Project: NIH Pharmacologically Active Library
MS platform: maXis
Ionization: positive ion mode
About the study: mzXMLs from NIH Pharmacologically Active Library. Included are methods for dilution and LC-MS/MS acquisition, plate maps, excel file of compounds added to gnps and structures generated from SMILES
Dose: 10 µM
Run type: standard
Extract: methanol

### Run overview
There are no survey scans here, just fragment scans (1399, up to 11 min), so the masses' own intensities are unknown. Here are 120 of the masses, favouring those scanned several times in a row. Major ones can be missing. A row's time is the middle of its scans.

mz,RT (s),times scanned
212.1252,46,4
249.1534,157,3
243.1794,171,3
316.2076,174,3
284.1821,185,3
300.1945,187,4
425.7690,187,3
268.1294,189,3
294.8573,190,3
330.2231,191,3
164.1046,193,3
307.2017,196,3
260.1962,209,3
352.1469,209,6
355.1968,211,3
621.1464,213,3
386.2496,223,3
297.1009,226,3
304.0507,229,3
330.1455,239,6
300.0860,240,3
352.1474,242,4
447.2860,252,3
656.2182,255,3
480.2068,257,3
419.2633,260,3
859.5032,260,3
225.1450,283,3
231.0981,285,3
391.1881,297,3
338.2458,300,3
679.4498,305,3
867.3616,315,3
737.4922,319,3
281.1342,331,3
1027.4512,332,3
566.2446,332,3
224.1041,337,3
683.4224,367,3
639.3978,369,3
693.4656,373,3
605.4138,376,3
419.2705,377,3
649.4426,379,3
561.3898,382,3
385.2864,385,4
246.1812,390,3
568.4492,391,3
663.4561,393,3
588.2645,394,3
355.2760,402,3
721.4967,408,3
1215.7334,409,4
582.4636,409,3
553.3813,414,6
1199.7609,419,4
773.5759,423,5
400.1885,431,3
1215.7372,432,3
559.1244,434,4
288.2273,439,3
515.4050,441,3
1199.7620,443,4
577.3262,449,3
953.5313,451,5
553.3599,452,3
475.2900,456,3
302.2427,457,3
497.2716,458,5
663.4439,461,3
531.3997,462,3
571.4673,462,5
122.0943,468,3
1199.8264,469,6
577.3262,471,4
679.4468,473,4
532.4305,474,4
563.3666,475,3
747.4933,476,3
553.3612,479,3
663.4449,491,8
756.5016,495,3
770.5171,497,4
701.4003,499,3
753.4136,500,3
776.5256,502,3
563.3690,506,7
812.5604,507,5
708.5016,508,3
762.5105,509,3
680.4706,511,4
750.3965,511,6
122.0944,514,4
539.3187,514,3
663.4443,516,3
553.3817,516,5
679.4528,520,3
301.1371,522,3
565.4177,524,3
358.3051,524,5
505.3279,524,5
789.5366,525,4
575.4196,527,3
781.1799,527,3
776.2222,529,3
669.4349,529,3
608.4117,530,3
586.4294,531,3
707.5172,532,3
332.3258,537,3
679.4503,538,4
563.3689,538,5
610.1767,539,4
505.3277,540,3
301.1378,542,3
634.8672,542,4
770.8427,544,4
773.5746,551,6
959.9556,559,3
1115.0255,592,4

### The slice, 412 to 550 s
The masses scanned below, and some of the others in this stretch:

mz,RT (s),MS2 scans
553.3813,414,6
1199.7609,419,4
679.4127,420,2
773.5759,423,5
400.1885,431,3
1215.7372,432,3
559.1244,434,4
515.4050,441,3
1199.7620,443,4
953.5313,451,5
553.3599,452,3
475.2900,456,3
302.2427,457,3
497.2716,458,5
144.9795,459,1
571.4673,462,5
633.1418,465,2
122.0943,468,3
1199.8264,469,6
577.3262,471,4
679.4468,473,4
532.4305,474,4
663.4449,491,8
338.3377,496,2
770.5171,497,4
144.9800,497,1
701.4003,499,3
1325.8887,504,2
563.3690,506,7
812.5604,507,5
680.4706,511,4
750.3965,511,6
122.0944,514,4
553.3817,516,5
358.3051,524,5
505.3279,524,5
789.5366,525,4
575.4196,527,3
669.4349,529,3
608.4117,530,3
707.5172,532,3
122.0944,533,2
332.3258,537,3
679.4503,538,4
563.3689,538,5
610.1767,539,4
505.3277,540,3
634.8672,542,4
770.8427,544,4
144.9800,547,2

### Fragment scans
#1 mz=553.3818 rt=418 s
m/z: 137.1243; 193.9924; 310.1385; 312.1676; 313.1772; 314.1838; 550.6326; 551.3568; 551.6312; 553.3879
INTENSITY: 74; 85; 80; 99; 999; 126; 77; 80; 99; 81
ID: [M+Na]+ of C33H54O5; a weak lead is vitamin e succinate, Cc1c(C)c2c(c(C)c1OC(=O)CCC(=O)O)CCC(C)(CCCC(C)CCCC(C)CCCC(C)C)O2 or something close to it. This scan alone may not settle the call. (p = 0.51)

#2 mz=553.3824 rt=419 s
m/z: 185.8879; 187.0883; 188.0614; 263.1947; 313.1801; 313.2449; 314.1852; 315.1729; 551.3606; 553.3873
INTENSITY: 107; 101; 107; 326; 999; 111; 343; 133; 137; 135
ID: [M+Na]+ of C33H54O5; a weak lead is vitamin e succinate, Cc1c(C)c2c(c(C)c1OC(=O)CCC(=O)O)CCC(C)(CCCC(C)CCCC(C)CCCC(C)C)O2 or something close to it. This scan alone may not settle the call. (p = 0.56).
Chance of each structure for C33H54O5 [M+Na]+: vitamin e succinate, Cc1c(C)c2c(c(C)c1OC(=O)CCC(=O)O)CCC(C)(CCCC(C)CCCC(C)CCCC(C)C)O2 (0.33) | not listed (0.67)
Fragment ions: m/z 263.1947 C15H28NaO2+ | m/z 553.3873 C33H54NaO5+ precursor

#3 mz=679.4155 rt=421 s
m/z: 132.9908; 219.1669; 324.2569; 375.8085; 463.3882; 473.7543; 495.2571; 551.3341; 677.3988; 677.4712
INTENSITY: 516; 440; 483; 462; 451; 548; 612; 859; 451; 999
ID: Best ion formula, uncertain: C39H60NaO8+. Another ion of the same compound would help confirm this.

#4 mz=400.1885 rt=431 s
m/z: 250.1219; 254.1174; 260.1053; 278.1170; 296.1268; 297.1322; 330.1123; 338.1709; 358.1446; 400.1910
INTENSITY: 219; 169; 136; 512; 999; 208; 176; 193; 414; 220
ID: Reads as metal adduct ion. (p = 0.59)

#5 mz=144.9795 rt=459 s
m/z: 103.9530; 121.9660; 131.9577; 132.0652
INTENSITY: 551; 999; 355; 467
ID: Reads as inorganic or metal-containing ion. This scan alone may not settle the call. (p = 0.63)

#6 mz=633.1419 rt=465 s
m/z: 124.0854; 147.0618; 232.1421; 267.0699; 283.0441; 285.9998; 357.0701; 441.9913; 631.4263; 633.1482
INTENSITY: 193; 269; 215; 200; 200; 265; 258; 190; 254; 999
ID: Best ion formula, uncertain: C27H30NaO16+. Another ion of the same compound would help confirm this.

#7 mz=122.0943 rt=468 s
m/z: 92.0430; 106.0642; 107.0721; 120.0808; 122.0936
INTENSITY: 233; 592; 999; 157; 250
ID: Tentatively N,N-Dimethylaniline, CN(C)c1ccccc1 (C8H11N, [M+H]+). (p = 0.58).
Chance of each structure for C8H11N [M+H]+: N,N-Dimethylaniline, CN(C)c1ccccc1 (0.58) | 2,4,6-Trimethylpyridine, Cc1cc(C)nc(C)c1 (0.05) | not listed (0.37)
Fragment ions: m/z 106.0642 C7H8N+ (loss of CH4)

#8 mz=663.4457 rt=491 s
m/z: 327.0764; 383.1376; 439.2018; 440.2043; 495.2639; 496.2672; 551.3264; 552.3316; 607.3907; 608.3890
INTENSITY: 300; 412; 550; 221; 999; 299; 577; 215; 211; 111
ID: [M+H]+ of C42H63O4P, probably Tris(2,4-di-tert-butylphenyl)phosphate, CC(C)(C)c1ccc(OP(=O)(Oc2ccc(C(C)(C)C)cc2C(C)(C)C)Oc2ccc(C(C)(C)C)cc2C(C)(C)C)c(C(C)(C)C)c1. (p = 0.82).
Chance of each structure for C42H63O4P [M+H]+: Tris(2,4-di-tert-butylphenyl)phosphate, CC(C)(C)c1ccc(OP(=O)(Oc2ccc(C(C)(C)C)cc2C(C)(C)C)Oc2ccc(C(C)(C)C)cc2C(C)(C)C)c(C(C)(C)C)c1 (0.82) | not listed (0.18)
Fragment ions: m/z 383.1376 C22H24O4P+ | m/z 439.2018 C26H32O4P+ | m/z 495.2639 C30H40O4P+ | m/z 551.3264 C34H48O4P+ | m/z 607.3907 C38H56O4P+ (loss of C4H8)

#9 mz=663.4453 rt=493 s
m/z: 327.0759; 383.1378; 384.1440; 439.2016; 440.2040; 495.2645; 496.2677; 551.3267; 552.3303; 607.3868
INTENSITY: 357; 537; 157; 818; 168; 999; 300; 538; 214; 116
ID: [M+H]+ of C42H63O4P, probably Tris(2,4-di-tert-butylphenyl)phosphate, CC(C)(C)c1ccc(OP(=O)(Oc2ccc(C(C)(C)C)cc2C(C)(C)C)Oc2ccc(C(C)(C)C)cc2C(C)(C)C)c(C(C)(C)C)c1. (p = 0.82).
Chance of each structure for C42H63O4P [M+H]+: Tris(2,4-di-tert-butylphenyl)phosphate, CC(C)(C)c1ccc(OP(=O)(Oc2ccc(C(C)(C)C)cc2C(C)(C)C)Oc2ccc(C(C)(C)C)cc2C(C)(C)C)c(C(C)(C)C)c1 (0.82) | not listed (0.18)
Fragment ions: m/z 383.1378 C22H24O4P+ | m/z 439.2016 C26H32O4P+ | m/z 495.2645 C30H40O4P+ | m/z 551.3267 C34H48O4P+ | m/z 607.3868 C38H56O4P+ (loss of C4H8)

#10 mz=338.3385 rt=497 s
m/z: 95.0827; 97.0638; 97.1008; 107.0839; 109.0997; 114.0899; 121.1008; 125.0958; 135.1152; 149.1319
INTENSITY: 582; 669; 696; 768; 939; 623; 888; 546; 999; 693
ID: C22H44NO+; most likely C22H43NO as [M+H]+. No structure assigned. (p = 0.95). Class: Fatty Acyls.
Fragment ions: m/z 97.0638 C6H9O+ | m/z 97.1008 C7H13+ | m/z 107.0839 C8H11+ | m/z 109.0997 C8H13+ | m/z 114.0899 C6H12NO+ | m/z 121.1008 C9H13+ | m/z 125.0958 C8H13O+ | m/z 135.1152 C10H15+ | m/z 149.1319 C11H17+

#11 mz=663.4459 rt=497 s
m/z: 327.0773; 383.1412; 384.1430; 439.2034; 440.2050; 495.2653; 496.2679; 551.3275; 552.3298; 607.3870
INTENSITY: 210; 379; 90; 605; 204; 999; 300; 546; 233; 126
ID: [M+H]+ of C42H63O4P, probably Tris(2,4-di-tert-butylphenyl)phosphate, CC(C)(C)c1ccc(OP(=O)(Oc2ccc(C(C)(C)C)cc2C(C)(C)C)Oc2ccc(C(C)(C)C)cc2C(C)(C)C)c(C(C)(C)C)c1. (p = 0.84).
Chance of each structure for C42H63O4P [M+H]+: Tris(2,4-di-tert-butylphenyl)phosphate, CC(C)(C)c1ccc(OP(=O)(Oc2ccc(C(C)(C)C)cc2C(C)(C)C)Oc2ccc(C(C)(C)C)cc2C(C)(C)C)c(C(C)(C)C)c1 (0.84) | not listed (0.16)
Fragment ions: m/z 383.1412 C22H24O4P+ | m/z 439.2034 C26H32O4P+ | m/z 495.2653 C30H40O4P+ | m/z 551.3275 C34H48O4P+ | m/z 607.3870 C38H56O4P+ (loss of C4H8)

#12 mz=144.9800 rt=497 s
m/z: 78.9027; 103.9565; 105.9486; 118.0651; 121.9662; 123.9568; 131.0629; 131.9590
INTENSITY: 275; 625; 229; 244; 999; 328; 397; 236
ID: Reads as inorganic or metal-containing ion. (p = 0.80)

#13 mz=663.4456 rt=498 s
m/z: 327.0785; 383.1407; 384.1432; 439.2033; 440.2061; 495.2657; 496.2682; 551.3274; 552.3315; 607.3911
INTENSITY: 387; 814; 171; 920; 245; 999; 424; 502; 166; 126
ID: [M+H]+ of C42H63O4P, probably Tris(2,4-di-tert-butylphenyl)phosphate, CC(C)(C)c1ccc(OP(=O)(Oc2ccc(C(C)(C)C)cc2C(C)(C)C)Oc2ccc(C(C)(C)C)cc2C(C)(C)C)c(C(C)(C)C)c1. (p = 0.83). Class: Organic phosphoric acids and derivatives.
Chance of each structure for C42H63O4P [M+H]+: Tris(2,4-di-tert-butylphenyl)phosphate, CC(C)(C)c1ccc(OP(=O)(Oc2ccc(C(C)(C)C)cc2C(C)(C)C)Oc2ccc(C(C)(C)C)cc2C(C)(C)C)c(C(C)(C)C)c1 (0.83) | not listed (0.17)
Fragment ions: m/z 383.1407 C22H24O4P+ | m/z 439.2033 C26H32O4P+ | m/z 495.2657 C30H40O4P+ | m/z 551.3274 C34H48O4P+ | m/z 607.3911 C38H56O4P+ (loss of C4H8)

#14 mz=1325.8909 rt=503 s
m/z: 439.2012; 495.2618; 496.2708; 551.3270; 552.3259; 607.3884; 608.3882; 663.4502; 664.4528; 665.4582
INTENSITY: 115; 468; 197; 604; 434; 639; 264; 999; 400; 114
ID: Best ion formula, uncertain: C84H127O8P2+. Another ion of the same compound would help confirm this. Much of the strong signal is not assigned to this ion.

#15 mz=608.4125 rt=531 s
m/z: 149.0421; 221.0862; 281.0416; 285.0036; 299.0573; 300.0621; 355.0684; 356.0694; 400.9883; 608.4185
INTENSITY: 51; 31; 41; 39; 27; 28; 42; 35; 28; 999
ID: Reads as siloxane background ion. This scan alone may not settle the call. (p = 0.93)

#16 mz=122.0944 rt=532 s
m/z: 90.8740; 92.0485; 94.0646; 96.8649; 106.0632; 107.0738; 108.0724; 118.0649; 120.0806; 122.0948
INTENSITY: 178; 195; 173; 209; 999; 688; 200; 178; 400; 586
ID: C8H12N+; most likely C8H11N as [M+H]+. No structure assigned. (p = 0.90).
Chance of each structure for C8H11N [M+H]+: 2,4,6-Trimethylpyridine, Cc1cc(C)nc(C)c1 (0.13) | N,N-Dimethylaniline, CN(C)c1ccccc1 (0.06) | not listed (0.81)
Fragment ions: m/z 92.0485 C6H6N+ (loss of C2H6) | m/z 94.0646 C6H8N+ (loss of C2H4) | m/z 106.0632 C7H8N+ (loss of CH4) | m/z 122.0948 C8H12N+ precursor

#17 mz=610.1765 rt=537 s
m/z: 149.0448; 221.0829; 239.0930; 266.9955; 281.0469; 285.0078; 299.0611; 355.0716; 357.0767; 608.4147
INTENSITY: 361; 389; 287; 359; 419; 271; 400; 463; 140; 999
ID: Reads as siloxane background ion. This scan alone may not settle the call. (p = 0.87)

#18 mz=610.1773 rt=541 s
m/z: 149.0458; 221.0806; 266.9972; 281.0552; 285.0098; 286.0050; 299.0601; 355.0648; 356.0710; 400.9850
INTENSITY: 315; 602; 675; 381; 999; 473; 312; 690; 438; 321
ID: Reads as siloxane background ion. This scan alone may not settle the call. (p = 0.91)

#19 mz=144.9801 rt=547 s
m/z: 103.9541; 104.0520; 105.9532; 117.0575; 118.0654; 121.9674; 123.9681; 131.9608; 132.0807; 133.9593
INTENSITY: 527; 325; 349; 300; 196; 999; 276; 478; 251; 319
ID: Reads as inorganic or metal-containing ion. (p = 0.80)

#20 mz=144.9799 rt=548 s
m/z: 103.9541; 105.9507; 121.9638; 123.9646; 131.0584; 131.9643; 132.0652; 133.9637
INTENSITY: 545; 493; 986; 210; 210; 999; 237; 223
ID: Reads as inorganic or metal-containing ion. (p = 0.80)

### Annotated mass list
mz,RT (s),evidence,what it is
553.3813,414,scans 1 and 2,"tentatively vitamin e succinate or an isomer, C33H54O5 [M+Na]+"
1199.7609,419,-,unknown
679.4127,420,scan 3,tentatively C39H60NaO8+
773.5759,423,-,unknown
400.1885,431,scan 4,probably a metal adduct ion
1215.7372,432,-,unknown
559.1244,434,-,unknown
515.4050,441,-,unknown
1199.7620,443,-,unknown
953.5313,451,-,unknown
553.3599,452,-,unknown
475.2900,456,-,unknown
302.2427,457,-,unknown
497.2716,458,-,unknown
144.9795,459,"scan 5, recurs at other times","probably an inorganic or metal-containing ion (perhaps background, or a peak's tail)"
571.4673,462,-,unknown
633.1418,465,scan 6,tentatively C27H30NaO16+
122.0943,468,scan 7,"tentatively N,N-Dimethylaniline, C8H11N [M+H]+, usually a lab contaminant"
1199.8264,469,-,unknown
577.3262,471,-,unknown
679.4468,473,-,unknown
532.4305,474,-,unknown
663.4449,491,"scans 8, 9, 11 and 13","likely Tris(2,4-di-tert-butylphenyl)phosphate, C42H63O4P [M+H]+, usually a lab contaminant"
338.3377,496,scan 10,probably C22H43NO [M+H]+
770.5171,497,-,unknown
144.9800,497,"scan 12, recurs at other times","probably an inorganic or metal-containing ion (perhaps background, or a peak's tail)"
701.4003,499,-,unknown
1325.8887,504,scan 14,tentatively C84H127O8P2+ (the spectrum may be mixed)
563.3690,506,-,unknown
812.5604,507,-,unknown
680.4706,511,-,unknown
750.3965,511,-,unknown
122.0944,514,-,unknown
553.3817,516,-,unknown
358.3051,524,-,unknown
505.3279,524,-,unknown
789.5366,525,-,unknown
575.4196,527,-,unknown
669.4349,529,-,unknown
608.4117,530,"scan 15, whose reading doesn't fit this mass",unknown
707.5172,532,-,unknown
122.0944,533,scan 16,probably C8H11N [M+H]+
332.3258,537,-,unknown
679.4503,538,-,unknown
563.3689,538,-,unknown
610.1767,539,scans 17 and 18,probably a siloxane background ion
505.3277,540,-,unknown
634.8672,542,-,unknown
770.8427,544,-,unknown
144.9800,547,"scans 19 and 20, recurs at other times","probably an inorganic or metal-containing ion (perhaps background, or a peak's tail)"